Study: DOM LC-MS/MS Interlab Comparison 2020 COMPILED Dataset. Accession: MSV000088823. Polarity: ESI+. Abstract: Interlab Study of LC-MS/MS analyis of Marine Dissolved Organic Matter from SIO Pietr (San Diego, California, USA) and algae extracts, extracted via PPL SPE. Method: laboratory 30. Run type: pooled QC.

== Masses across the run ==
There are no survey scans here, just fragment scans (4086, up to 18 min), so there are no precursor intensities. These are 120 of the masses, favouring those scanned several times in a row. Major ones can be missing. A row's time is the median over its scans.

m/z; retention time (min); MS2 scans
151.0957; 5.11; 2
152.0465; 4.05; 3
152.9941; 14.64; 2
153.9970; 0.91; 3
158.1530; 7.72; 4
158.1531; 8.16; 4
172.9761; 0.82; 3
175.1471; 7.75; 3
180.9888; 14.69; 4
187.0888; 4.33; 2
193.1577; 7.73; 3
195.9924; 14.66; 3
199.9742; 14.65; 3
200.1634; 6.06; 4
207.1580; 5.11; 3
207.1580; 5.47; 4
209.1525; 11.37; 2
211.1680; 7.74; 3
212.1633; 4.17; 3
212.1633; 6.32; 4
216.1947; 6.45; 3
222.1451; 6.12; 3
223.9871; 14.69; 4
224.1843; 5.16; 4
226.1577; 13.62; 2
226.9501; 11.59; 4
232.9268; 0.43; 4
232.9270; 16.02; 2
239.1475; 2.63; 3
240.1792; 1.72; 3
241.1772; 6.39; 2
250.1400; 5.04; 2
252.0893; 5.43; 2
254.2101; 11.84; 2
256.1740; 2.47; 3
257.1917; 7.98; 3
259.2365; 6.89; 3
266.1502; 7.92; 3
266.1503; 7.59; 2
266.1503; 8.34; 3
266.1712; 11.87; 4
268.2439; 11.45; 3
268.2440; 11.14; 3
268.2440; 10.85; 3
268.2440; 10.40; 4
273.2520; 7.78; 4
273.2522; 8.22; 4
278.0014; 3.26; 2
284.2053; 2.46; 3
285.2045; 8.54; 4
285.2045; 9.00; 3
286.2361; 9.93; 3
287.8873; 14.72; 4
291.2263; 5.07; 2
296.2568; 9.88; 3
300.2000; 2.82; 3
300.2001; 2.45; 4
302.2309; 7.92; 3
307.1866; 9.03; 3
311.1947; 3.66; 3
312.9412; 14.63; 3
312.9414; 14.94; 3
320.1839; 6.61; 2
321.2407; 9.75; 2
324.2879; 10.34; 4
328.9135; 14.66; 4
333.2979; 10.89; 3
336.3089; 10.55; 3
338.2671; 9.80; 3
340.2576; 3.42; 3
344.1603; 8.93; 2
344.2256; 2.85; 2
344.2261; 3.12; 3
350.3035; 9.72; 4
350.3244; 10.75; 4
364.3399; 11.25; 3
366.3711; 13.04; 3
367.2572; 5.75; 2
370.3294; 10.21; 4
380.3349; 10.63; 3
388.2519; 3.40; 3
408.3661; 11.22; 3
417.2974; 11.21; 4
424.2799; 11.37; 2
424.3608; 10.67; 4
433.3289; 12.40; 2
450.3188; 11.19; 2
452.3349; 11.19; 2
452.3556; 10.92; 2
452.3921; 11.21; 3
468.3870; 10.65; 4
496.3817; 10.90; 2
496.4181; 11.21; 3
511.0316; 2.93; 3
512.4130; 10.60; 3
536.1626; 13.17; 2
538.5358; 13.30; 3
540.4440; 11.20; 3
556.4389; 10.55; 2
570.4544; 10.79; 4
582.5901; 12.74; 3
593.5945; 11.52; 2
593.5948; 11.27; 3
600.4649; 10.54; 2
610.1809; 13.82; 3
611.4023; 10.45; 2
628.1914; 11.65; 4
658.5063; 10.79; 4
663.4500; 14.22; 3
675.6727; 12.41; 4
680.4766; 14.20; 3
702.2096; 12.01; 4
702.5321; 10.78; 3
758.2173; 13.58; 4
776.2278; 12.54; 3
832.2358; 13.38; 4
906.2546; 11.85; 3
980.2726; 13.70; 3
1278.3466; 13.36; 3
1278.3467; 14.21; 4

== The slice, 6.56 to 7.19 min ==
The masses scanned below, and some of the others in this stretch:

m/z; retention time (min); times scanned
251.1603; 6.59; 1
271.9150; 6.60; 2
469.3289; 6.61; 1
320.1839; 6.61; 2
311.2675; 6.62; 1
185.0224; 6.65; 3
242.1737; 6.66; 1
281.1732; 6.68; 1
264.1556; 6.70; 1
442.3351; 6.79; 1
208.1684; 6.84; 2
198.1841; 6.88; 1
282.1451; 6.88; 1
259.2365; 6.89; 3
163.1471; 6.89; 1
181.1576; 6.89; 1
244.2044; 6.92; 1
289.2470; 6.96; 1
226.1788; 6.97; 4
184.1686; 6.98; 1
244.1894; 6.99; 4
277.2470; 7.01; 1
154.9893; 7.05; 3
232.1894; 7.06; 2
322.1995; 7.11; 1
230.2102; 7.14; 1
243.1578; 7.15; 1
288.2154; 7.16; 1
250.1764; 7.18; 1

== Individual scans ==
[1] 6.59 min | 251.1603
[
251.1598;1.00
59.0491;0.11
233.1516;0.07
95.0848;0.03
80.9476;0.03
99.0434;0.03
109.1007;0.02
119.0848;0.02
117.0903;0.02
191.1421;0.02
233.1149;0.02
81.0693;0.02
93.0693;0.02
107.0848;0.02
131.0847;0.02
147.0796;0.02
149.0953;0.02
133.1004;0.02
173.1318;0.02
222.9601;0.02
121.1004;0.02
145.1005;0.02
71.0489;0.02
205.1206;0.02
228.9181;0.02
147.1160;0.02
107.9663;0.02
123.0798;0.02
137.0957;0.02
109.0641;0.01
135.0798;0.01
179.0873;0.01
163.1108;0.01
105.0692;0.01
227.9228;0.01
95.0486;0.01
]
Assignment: Small ions: 117.0903 C6H13O2+, 109.1007 C8H13+, 99.0434 C5H7O2+, 95.0848 C7H11+, 81.0693 C6H9+, 71.0489 C4H7O+, 59.0491 C3H7O+.

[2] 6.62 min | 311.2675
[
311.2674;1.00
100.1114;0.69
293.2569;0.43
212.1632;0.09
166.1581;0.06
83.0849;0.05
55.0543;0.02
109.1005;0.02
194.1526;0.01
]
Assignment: [M+H]+ of C18H34N2O2; best candidate, uncertain: 1,8-diazacycloicosane-9,20-dione, O=C1CCCCCCCCCCC(=O)NCCCCCCN1.
Possible structures for C18H34N2O2 [M+H]+ (probability): 1,8-diazacycloicosane-9,20-dione, O=C1CCCCCCCCCCC(=O)NCCCCCCN1: 0.52; other: 0.48
Assigned peaks: m/z 83.0849 C6H11+; m/z 100.1114 C6H14N+; m/z 166.1581 C11H20N+; m/z 212.1632 C12H22NO2+; m/z 293.2569 C18H33N2O+; m/z 311.2674 C18H35N2O2+ precursor

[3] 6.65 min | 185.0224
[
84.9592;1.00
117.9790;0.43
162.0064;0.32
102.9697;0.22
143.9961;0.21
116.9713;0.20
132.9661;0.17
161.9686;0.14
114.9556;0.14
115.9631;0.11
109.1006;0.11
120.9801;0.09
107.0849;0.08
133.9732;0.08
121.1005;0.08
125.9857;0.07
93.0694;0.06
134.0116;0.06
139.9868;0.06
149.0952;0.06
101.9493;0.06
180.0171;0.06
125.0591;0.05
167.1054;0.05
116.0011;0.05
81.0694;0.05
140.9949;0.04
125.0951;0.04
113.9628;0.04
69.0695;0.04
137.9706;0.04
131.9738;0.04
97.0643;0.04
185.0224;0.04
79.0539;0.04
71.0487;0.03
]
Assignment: Reads as inorganic or metal-containing ion. This scan alone may not settle the call.

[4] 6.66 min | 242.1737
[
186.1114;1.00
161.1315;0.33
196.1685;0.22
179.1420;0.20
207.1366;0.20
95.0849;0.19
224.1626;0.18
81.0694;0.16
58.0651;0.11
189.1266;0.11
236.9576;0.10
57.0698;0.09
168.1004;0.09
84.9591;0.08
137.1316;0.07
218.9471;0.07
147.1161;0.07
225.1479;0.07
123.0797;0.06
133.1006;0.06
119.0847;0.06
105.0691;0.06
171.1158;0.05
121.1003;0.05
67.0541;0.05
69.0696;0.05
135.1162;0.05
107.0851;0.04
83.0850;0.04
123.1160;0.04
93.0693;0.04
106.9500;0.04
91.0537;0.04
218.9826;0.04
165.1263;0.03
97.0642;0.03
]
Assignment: Ion C13H24NO3+, likely [M+H]+ of C13H23NO3; structure open.
Assigned peaks: m/z 57.0698 C4H9+; m/z 58.0651 C3H8N+; m/z 67.0541 C5H7+; m/z 69.0696 C5H9+; m/z 81.0694 C6H9+; m/z 83.0850 C6H11+; m/z 95.0849 C7H11+; m/z 105.0691 C8H9+; m/z 107.0851 C8H11+; m/z 119.0847 C9H11+; m/z 121.1003 C9H13+; m/z 123.0797 C8H11O+; m/z 123.1160 C9H15+; m/z 133.1006 C10H13+; m/z 135.1162 C10H15+; m/z 137.1316 C10H17+; m/z 147.1161 C11H15+; m/z 161.1315 C12H17+; m/z 168.1004 C9H14NO2+; m/z 171.1158 C13H15+; m/z 179.1420 C12H19O+; m/z 186.1114 C9H16NO3+; m/z 189.1266 C13H17O+; m/z 196.1685 C12H22NO+; m/z 207.1366 C13H19O2+; m/z 224.1626 C13H22NO2+; m/z 225.1479 C13H21O3+

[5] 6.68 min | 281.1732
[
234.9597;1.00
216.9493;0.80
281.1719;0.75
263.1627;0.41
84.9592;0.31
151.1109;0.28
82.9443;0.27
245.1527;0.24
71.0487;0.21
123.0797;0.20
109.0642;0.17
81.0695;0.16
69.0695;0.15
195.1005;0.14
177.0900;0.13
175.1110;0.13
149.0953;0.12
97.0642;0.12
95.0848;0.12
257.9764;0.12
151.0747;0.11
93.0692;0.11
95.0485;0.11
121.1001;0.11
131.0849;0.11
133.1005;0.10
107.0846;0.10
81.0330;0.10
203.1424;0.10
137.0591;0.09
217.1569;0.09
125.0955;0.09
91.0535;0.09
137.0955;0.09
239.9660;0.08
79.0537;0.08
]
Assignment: The ion is C16H25O4+.
Assigned peaks: m/z 69.0695 C5H9+; m/z 71.0487 C4H7O+; m/z 79.0537 C6H7+; m/z 81.0330 C5H5O+; m/z 81.0695 C6H9+; m/z 91.0535 C7H7+; m/z 93.0692 C7H9+; m/z 95.0485 C6H7O+; m/z 95.0848 C7H11+; m/z 97.0642 C6H9O+; m/z 107.0846 C8H11+; m/z 109.0642 C7H9O+; m/z 121.1001 C9H13+; m/z 123.0797 C8H11O+; m/z 125.0955 C8H13O+; m/z 131.0849 C10H11+; m/z 133.1005 C10H13+; m/z 137.0591 C8H9O2+; m/z 137.0955 C9H13O+; m/z 149.0953 C10H13O+; m/z 151.0747 C9H11O2+; m/z 151.1109 C10H15O+; m/z 175.1110 C12H15O+; m/z 177.0900 C11H13O2+; m/z 195.1005 C11H15O3+; m/z 203.1424 C14H19O+; m/z 217.1569 C15H21O+; m/z 245.1527 C16H21O2+; m/z 263.1627 C16H23O3+; m/z 281.1719 C16H25O4+ precursor

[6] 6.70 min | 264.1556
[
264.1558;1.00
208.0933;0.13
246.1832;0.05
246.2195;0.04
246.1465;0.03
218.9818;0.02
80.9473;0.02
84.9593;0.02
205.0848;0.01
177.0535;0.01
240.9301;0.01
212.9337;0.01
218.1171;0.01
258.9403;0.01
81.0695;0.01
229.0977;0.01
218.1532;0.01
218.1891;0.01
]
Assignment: Comes out with scan 4, and the two masses fit one molecule, C13H23NO3, as [M+H]+ there and [M+Na]+ here. That would make the ion C13H23NNaO3+.

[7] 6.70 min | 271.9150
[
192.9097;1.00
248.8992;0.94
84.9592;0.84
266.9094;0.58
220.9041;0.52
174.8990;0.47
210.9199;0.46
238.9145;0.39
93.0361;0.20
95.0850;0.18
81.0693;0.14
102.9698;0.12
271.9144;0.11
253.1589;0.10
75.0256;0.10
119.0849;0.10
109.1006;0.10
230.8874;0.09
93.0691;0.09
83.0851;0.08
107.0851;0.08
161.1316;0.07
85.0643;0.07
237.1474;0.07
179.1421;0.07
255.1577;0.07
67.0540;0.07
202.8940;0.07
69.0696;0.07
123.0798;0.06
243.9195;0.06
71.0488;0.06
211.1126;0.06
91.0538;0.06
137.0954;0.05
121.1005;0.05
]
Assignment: Reads as inorganic or metal-containing ion.

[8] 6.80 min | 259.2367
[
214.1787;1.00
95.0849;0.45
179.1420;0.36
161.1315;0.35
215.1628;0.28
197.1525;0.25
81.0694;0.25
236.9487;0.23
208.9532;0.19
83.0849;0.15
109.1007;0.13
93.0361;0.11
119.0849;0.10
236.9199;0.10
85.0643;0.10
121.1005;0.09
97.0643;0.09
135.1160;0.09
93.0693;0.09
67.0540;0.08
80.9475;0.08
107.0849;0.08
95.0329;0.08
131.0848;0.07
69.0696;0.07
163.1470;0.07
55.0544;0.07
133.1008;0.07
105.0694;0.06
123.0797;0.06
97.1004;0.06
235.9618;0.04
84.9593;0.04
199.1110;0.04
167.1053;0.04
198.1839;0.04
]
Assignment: Ion formula probably C14H31N2O2+. The call may need more than this one scan.
Assigned peaks: m/z 55.0544 C4H7+; m/z 67.0540 C5H7+; m/z 69.0696 C5H9+; m/z 81.0694 C6H9+; m/z 83.0849 C6H11+; m/z 85.0643 C5H9O+; m/z 93.0693 C7H9+; m/z 95.0849 C7H11+; m/z 97.0643 C6H9O+; m/z 97.1004 C7H13+; m/z 105.0694 C8H9+; m/z 107.0849 C8H11+; m/z 109.1007 C8H13+; m/z 119.0849 C9H11+; m/z 121.1005 C9H13+; m/z 123.0797 C8H11O+; m/z 131.0848 C10H11+; m/z 133.1008 C10H13+; m/z 135.1160 C10H15+; m/z 163.1470 C12H19+; m/z 214.1787 C12H24NO2+

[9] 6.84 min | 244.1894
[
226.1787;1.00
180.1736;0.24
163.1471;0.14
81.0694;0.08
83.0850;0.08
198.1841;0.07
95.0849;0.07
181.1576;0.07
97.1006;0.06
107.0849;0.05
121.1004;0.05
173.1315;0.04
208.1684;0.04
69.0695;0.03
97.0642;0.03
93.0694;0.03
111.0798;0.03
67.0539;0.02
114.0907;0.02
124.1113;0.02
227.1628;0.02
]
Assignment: Ion C13H26NO3+, likely [M+H]+ of C13H25NO3; structure open. Likely class: Fatty Acyls.
Possible structures for C13H25NO3 [M+H]+ (probability): 13-amino-13-oxotridecanoic acid, NC(=O)CCCCCCCCCCCC(=O)O (in silico): 0.21; other: 0.79
Assigned peaks: m/z 81.0694 C6H9+; m/z 83.0850 C6H11+; m/z 95.0849 C7H11+; m/z 97.1006 C7H13+; m/z 107.0849 C8H11+; m/z 121.1004 C9H13+; m/z 163.1471 C12H19+; m/z 173.1315 C13H17+; m/z 180.1736 C12H22N+; m/z 181.1576 C12H21O+; m/z 198.1841 C12H24NO+; m/z 226.1787 C13H24NO2+

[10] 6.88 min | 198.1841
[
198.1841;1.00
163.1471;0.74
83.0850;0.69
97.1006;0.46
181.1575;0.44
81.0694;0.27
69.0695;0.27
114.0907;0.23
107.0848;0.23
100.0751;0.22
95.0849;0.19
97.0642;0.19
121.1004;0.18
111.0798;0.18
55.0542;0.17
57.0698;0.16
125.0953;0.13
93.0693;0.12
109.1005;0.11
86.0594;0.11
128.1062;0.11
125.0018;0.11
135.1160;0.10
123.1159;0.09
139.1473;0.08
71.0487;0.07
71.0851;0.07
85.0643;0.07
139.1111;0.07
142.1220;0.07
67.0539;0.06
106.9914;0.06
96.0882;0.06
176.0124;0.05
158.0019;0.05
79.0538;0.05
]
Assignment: The ion is C12H24NO+.
Assigned peaks: m/z 55.0542 C4H7+; m/z 57.0698 C4H9+; m/z 67.0539 C5H7+; m/z 69.0695 C5H9+; m/z 71.0487 C4H7O+; m/z 71.0851 C5H11+; m/z 79.0538 C6H7+; m/z 81.0694 C6H9+; m/z 83.0850 C6H11+; m/z 85.0643 C5H9O+; m/z 86.0594 C4H8NO+; m/z 93.0693 C7H9+; m/z 95.0849 C7H11+; m/z 97.0642 C6H9O+; m/z 97.1006 C7H13+; m/z 100.0751 C5H10NO+; m/z 107.0848 C8H11+; m/z 109.1005 C8H13+; m/z 111.0798 C7H11O+; m/z 114.0907 C6H12NO+; m/z 121.1004 C9H13+; m/z 123.1159 C9H15+; m/z 125.0953 C8H13O+; m/z 128.1062 C7H14NO+; m/z 135.1160 C10H15+; m/z 139.1111 C9H15O+; m/z 139.1473 C10H19+; m/z 142.1220 C8H16NO+; m/z 163.1471 C12H19+; m/z 181.1575 C12H21O+; m/z 198.1841 C12H24NO+ precursor

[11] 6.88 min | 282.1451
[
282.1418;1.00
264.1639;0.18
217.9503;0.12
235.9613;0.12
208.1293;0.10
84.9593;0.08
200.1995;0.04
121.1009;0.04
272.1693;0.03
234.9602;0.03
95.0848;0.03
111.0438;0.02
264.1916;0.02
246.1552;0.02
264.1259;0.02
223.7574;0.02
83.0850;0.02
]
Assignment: Small ions: 121.1009 C9H13+, 111.0438 C6H7O2+, 95.0848 C7H11+, 83.0850 C6H11+.

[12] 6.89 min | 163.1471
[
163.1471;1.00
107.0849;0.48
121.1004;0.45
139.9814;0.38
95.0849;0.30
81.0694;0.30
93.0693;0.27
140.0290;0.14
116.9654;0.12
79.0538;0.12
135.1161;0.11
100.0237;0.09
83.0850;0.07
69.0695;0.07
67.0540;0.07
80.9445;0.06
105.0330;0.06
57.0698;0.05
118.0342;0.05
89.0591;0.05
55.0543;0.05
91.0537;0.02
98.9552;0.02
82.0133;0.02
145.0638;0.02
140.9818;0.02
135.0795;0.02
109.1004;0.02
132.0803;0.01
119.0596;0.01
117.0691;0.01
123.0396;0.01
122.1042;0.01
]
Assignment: The ion is C12H19+.
Assigned peaks: m/z 55.0543 C4H7+; m/z 57.0698 C4H9+; m/z 67.0540 C5H7+; m/z 69.0695 C5H9+; m/z 79.0538 C6H7+; m/z 81.0694 C6H9+; m/z 83.0850 C6H11+; m/z 91.0537 C7H7+; m/z 93.0693 C7H9+; m/z 95.0849 C7H11+; m/z 107.0849 C8H11+; m/z 121.1004 C9H13+; m/z 135.1161 C10H15+; m/z 163.1471 C12H19+ precursor

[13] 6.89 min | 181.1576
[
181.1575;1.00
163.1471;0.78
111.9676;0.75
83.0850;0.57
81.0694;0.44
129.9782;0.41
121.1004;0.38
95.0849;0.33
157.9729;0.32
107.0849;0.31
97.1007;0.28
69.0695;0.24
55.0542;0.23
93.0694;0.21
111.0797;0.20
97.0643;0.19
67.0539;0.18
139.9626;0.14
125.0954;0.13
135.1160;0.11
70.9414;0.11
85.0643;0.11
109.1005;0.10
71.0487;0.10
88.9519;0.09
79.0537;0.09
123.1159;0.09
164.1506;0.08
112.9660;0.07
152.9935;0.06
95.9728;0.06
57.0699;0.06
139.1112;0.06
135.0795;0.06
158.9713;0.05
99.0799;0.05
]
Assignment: The ion is C12H21O+.
Assigned peaks: m/z 55.0542 C4H7+; m/z 57.0699 C4H9+; m/z 67.0539 C5H7+; m/z 69.0695 C5H9+; m/z 71.0487 C4H7O+; m/z 79.0537 C6H7+; m/z 81.0694 C6H9+; m/z 83.0850 C6H11+; m/z 85.0643 C5H9O+; m/z 93.0694 C7H9+; m/z 95.0849 C7H11+; m/z 97.0643 C6H9O+; m/z 97.1007 C7H13+; m/z 99.0799 C6H11O+; m/z 107.0849 C8H11+; m/z 109.1005 C8H13+; m/z 111.0797 C7H11O+; m/z 121.1004 C9H13+; m/z 123.1159 C9H15+; m/z 125.0954 C8H13O+; m/z 135.1160 C10H15+; m/z 139.1112 C9H15O+; m/z 163.1471 C12H19+; m/z 181.1575 C12H21O+ precursor

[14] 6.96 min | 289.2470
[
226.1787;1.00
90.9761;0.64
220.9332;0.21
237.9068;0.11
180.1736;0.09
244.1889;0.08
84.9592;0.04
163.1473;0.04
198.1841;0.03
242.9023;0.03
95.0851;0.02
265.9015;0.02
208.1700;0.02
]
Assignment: Ion formula probably C15H33N2O3+. Another ion of the same compound would help confirm this.
Assigned peaks: m/z 163.1473 C12H19+; m/z 180.1736 C12H22N+; m/z 226.1787 C13H24NO2+; m/z 244.1889 C13H26NO3+

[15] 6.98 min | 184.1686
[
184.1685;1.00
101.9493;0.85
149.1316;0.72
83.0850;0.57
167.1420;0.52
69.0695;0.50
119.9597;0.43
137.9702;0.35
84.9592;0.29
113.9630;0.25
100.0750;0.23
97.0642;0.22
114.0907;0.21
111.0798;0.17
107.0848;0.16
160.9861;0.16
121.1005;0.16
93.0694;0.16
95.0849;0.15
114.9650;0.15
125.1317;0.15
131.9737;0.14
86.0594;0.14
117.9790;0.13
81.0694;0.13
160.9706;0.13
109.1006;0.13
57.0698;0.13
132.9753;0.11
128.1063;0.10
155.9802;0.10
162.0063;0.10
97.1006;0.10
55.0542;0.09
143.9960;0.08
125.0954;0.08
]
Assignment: The ion is C11H22NO+.
Possible structures for C11H23NO2 [M+H-H2O]+ (probability): 3-hydroxyundecanamide, CCCCCCCCC(O)CC(N)=O: 0.23; other: 0.77
Assigned peaks: m/z 55.0542 C4H7+; m/z 57.0698 C4H9+; m/z 69.0695 C5H9+; m/z 81.0694 C6H9+; m/z 83.0850 C6H11+; m/z 86.0594 C4H8NO+; m/z 93.0694 C7H9+; m/z 95.0849 C7H11+; m/z 97.0642 C6H9O+; m/z 97.1006 C7H13+; m/z 100.0750 C5H10NO+; m/z 107.0848 C8H11+; m/z 109.1006 C8H13+; m/z 111.0798 C7H11O+; m/z 114.0907 C6H12NO+; m/z 121.1005 C9H13+; m/z 125.0954 C8H13O+; m/z 125.1317 C9H17+; m/z 128.1063 C7H14NO+; m/z 149.1316 C11H17+; m/z 167.1420 C11H19O+; m/z 184.1685 C11H22NO+ precursor

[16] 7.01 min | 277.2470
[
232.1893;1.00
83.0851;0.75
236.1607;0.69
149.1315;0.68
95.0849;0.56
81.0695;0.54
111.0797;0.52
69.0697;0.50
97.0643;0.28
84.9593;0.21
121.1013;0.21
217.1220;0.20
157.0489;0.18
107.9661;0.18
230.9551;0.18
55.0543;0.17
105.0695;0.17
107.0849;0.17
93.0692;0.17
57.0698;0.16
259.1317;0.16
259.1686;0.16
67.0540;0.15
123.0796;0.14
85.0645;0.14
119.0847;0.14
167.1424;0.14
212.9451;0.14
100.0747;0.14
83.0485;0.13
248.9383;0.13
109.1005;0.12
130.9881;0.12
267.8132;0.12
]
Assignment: Losses from the precursor: C2H7N to 232.1893. Small ions: 69.0697 C5H9+, 67.0540 C5H7+, 57.0698 C4H9+, 55.0543 C4H7+.

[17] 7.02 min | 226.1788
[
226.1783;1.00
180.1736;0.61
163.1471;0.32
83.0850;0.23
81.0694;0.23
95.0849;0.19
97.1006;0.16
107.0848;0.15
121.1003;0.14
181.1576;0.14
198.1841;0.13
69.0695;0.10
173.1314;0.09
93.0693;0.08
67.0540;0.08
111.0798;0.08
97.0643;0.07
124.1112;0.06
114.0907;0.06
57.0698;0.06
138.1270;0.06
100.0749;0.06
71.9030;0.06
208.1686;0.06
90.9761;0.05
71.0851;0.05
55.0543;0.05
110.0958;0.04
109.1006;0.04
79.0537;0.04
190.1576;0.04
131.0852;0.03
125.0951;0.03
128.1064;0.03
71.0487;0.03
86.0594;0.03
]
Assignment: The ion is C13H24NO2+.
Assigned peaks: m/z 55.0543 C4H7+; m/z 57.0698 C4H9+; m/z 67.0540 C5H7+; m/z 69.0695 C5H9+; m/z 71.0487 C4H7O+; m/z 71.0851 C5H11+; m/z 79.0537 C6H7+; m/z 81.0694 C6H9+; m/z 83.0850 C6H11+; m/z 86.0594 C4H8NO+; m/z 93.0693 C7H9+; m/z 95.0849 C7H11+; m/z 97.0643 C6H9O+; m/z 97.1006 C7H13+; m/z 100.0749 C5H10NO+; m/z 107.0848 C8H11+; m/z 109.1006 C8H13+; m/z 110.0958 C7H12N+; m/z 111.0798 C7H11O+; m/z 114.0907 C6H12NO+; m/z 121.1003 C9H13+; m/z 124.1112 C8H14N+; m/z 125.0951 C8H13O+; m/z 128.1064 C7H14NO+; m/z 131.0852 C10H11+; m/z 138.1270 C9H16N+; m/z 163.1471 C12H19+; m/z 173.1314 C13H17+; m/z 180.1736 C12H22N+; m/z 181.1576 C12H21O+; m/z 190.1576 C13H20N+; m/z 198.1841 C12H24NO+; m/z 208.1686 C13H22NO+; m/z 226.1783 C13H24NO2+ precursor

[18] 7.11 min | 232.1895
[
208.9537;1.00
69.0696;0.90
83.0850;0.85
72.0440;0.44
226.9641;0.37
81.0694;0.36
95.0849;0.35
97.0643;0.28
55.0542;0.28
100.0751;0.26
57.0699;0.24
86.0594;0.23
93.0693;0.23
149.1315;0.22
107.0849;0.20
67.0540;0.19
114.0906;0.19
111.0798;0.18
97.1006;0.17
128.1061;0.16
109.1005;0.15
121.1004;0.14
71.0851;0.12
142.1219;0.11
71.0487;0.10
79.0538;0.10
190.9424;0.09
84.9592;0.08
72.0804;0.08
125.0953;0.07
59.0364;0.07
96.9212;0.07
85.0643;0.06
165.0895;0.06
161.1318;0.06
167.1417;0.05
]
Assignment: Ion C12H26NO3+, likely [M+H]+ of C12H25NO3; structure open.
Assigned peaks: m/z 55.0542 C4H7+; m/z 57.0699 C4H9+; m/z 67.0540 C5H7+; m/z 69.0696 C5H9+; m/z 71.0487 C4H7O+; m/z 71.0851 C5H11+; m/z 72.0440 C3H6NO+; m/z 72.0804 C4H10N+; m/z 79.0538 C6H7+; m/z 81.0694 C6H9+; m/z 83.0850 C6H11+; m/z 85.0643 C5H9O+; m/z 86.0594 C4H8NO+; m/z 93.0693 C7H9+; m/z 95.0849 C7H11+; m/z 97.0643 C6H9O+; m/z 97.1006 C7H13+; m/z 100.0751 C5H10NO+; m/z 107.0849 C8H11+; m/z 109.1005 C8H13+; m/z 111.0798 C7H11O+; m/z 114.0906 C6H12NO+; m/z 121.1004 C9H13+; m/z 125.0953 C8H13O+; m/z 128.1061 C7H14NO+; m/z 142.1219 C8H16NO+; m/z 149.1315 C11H17+; m/z 161.1318 C12H17+; m/z 167.1417 C11H19O+

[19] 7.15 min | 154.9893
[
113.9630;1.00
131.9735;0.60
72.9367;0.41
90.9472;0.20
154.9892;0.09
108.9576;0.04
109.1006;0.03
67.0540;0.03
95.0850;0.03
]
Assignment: Reads as inorganic or metal-containing ion.

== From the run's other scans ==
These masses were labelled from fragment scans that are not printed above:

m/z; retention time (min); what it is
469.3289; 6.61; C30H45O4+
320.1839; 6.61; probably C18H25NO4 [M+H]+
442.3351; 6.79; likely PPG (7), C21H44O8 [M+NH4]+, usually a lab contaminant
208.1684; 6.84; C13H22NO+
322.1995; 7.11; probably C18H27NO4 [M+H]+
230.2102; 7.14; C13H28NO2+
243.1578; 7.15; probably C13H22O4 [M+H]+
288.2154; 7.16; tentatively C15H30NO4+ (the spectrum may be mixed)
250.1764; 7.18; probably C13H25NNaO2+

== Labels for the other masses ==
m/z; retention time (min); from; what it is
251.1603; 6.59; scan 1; no label
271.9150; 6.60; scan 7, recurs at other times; probably an inorganic or metal-containing ion (perhaps background, or a peak's tail)
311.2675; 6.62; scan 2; tentatively 1,8-diazacycloicosane-9,20-dione, C18H34N2O2 [M+H]+, usually a lab contaminant
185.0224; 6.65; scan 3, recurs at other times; probably an inorganic or metal-containing ion (perhaps background, or a peak's tail)
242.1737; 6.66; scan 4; probably C13H23NO3 [M+H]+
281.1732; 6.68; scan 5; C16H25O4+
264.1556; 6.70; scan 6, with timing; probably [M+Na]+ of the molecule that gives 242.1737 (C13H23NO3)
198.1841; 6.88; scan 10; C12H24NO+
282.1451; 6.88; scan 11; no label
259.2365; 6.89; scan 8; tentatively C14H31N2O2+
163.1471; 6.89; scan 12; C12H19+
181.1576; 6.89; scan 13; C12H21O+
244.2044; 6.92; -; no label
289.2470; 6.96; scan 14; tentatively C15H33N2O3+
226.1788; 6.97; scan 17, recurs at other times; C13H24NO2+ (perhaps background, or a peak's tail)
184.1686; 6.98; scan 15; C11H22NO+
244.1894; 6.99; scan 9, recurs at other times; probably C13H25NO3 [M+H]+ (perhaps background, or a peak's tail)
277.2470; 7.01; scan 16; no label
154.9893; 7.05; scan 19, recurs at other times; probably an inorganic or metal-containing ion (perhaps background, or a peak's tail)
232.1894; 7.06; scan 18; probably C12H25NO3 [M+H]+

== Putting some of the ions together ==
- At 6.66 min, 2 masses probably come from one molecule, C13H23NO3: 242.1737 [M+H]+ and 264.1556 [M+Na]+.